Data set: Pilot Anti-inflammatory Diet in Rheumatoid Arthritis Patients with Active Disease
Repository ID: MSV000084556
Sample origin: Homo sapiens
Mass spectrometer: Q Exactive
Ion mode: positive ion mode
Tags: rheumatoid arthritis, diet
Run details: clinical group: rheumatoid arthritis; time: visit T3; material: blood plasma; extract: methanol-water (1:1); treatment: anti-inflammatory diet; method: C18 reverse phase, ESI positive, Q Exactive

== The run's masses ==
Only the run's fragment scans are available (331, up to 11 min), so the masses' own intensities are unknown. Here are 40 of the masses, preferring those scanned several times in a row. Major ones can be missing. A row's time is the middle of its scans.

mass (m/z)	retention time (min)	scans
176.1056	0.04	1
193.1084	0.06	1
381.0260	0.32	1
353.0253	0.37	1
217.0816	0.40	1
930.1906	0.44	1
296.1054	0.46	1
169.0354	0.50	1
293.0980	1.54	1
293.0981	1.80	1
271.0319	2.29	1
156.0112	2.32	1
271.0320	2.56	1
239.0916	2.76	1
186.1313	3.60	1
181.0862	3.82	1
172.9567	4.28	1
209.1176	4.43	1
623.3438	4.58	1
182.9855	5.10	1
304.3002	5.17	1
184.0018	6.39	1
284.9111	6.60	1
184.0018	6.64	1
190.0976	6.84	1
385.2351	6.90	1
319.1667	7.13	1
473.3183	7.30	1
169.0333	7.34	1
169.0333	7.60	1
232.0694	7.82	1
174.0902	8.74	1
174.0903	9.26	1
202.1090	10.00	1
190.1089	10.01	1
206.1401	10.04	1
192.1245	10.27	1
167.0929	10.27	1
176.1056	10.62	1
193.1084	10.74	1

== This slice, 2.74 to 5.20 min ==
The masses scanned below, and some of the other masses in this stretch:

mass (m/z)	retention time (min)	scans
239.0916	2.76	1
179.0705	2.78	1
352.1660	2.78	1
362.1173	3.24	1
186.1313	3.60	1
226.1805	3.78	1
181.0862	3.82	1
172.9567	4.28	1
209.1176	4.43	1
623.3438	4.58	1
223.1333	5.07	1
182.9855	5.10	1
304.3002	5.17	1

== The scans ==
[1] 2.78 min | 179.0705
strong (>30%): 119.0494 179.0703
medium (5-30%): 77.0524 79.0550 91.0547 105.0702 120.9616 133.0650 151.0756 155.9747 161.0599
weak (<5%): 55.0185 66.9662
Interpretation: The ion is C10H11O3+. May be an in-source fragment. Confidence 1.00.
Annotated peaks: 179.0703: precursor; 161.0599: C10H9O2+; 151.0756: C9H11O2+; 133.0650: C9H9O+; 119.0494: C8H7O+; 105.0702: C8H9+; 91.0547: C7H7+; 79.0550: C6H7+; 55.0185: C3H3O+

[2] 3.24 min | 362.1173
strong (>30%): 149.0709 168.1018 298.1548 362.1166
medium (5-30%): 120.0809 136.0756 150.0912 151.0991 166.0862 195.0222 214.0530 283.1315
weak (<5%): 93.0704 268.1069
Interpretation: Formula C17H19N3O4S, ion [M+H]+. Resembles Omeprazole sulfone (COc1ccc2[nH]c(S(=O)(=O)Cc3ncc(C)c(OC)c3C)nc2c1) but not peak for peak; possibly an isomer.
Annotated peaks: 362.1166: precursor; 298.1548: C17H20N3O2+; 195.0222: C8H7N2O2S+; 168.1018: C9H14NO2+; 166.0862: C9H12NO2+; 151.0991: C9H13NO+•; 150.0912: C9H12NO+; 149.0709: C8H9N2O+; 136.0756: C8H10NO+; 120.0809: C8H10N+; 93.0704: C7H9+

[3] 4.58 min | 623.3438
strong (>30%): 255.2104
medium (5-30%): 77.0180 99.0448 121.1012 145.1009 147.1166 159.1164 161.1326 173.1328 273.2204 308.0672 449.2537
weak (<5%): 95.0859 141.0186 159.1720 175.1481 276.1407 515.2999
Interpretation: C33H51O11+; most likely C33H50O11 as [M+H]+. No structure assigned. Confidence 0.92.
Annotated peaks: 515.2999: C30H43O7+; 449.2537: C25H37O7+; 255.2104: C19H27+; 173.1328: C13H17+; 161.1326: C12H17+; 159.1164: C12H15+; 147.1166: C11H15+; 145.1009: C11H13+; 141.0186: C6H5O4+; 121.1012: C9H13+; 99.0448: C5H7O2+; 95.0859: C7H11+
Structure candidates for C33H50O11 [M+H]+, most likely first: CC1C2C(CC3C4CCC5CC(OC6OC(C(=O)O)C(O)C(O)C6O)CCC5(C)C4CCC32C)OC12CCC(C(=O)O)CO2 (in silico) (14%); other (86%)

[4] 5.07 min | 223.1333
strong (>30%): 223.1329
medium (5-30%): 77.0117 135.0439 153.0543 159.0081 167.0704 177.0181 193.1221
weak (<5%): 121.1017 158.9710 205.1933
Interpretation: The ion is C13H19O3+. Confidence 0.97.
Annotated peaks: 223.1329: precursor; 193.1221: C12H17O2+; 167.0704: C9H11O3+; 153.0543: C8H9O3+; 135.0439: C8H7O2+; 121.1017: C9H13+
Structure candidates for C13H18O3 [M+H]+, most likely first: pentyl 2-hydroxy-5-methylbenzoate, CCCCCOC(=O)c1cc(C)ccc1O (12%); 4-(2-methylbutoxymethyl)benzoic acid, CCC(C)COCc1ccc(C(=O)O)cc1 (3%); other (85%)

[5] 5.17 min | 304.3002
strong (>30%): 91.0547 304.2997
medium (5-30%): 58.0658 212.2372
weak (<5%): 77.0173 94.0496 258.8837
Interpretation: The ion is C21H38N+. Confidence 1.00.
Annotated peaks: 304.2997: precursor; 212.2372: C14H30N+; 91.0547: C7H7+; 58.0658: C3H8N+

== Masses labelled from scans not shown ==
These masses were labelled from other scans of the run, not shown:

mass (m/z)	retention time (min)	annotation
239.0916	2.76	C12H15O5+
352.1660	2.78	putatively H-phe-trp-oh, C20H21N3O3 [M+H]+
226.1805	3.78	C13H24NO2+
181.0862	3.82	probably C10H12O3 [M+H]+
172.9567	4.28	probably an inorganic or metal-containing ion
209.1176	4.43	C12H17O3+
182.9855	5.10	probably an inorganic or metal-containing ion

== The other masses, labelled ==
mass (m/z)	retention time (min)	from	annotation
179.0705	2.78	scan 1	C10H11O3+
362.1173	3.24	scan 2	tentatively Omeprazole sulfone or an isomer, C17H19N3O4S [M+H]+
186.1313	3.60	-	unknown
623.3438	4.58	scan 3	probably C33H50O11 [M+H]+
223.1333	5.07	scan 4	C13H19O3+
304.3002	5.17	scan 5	C21H38N+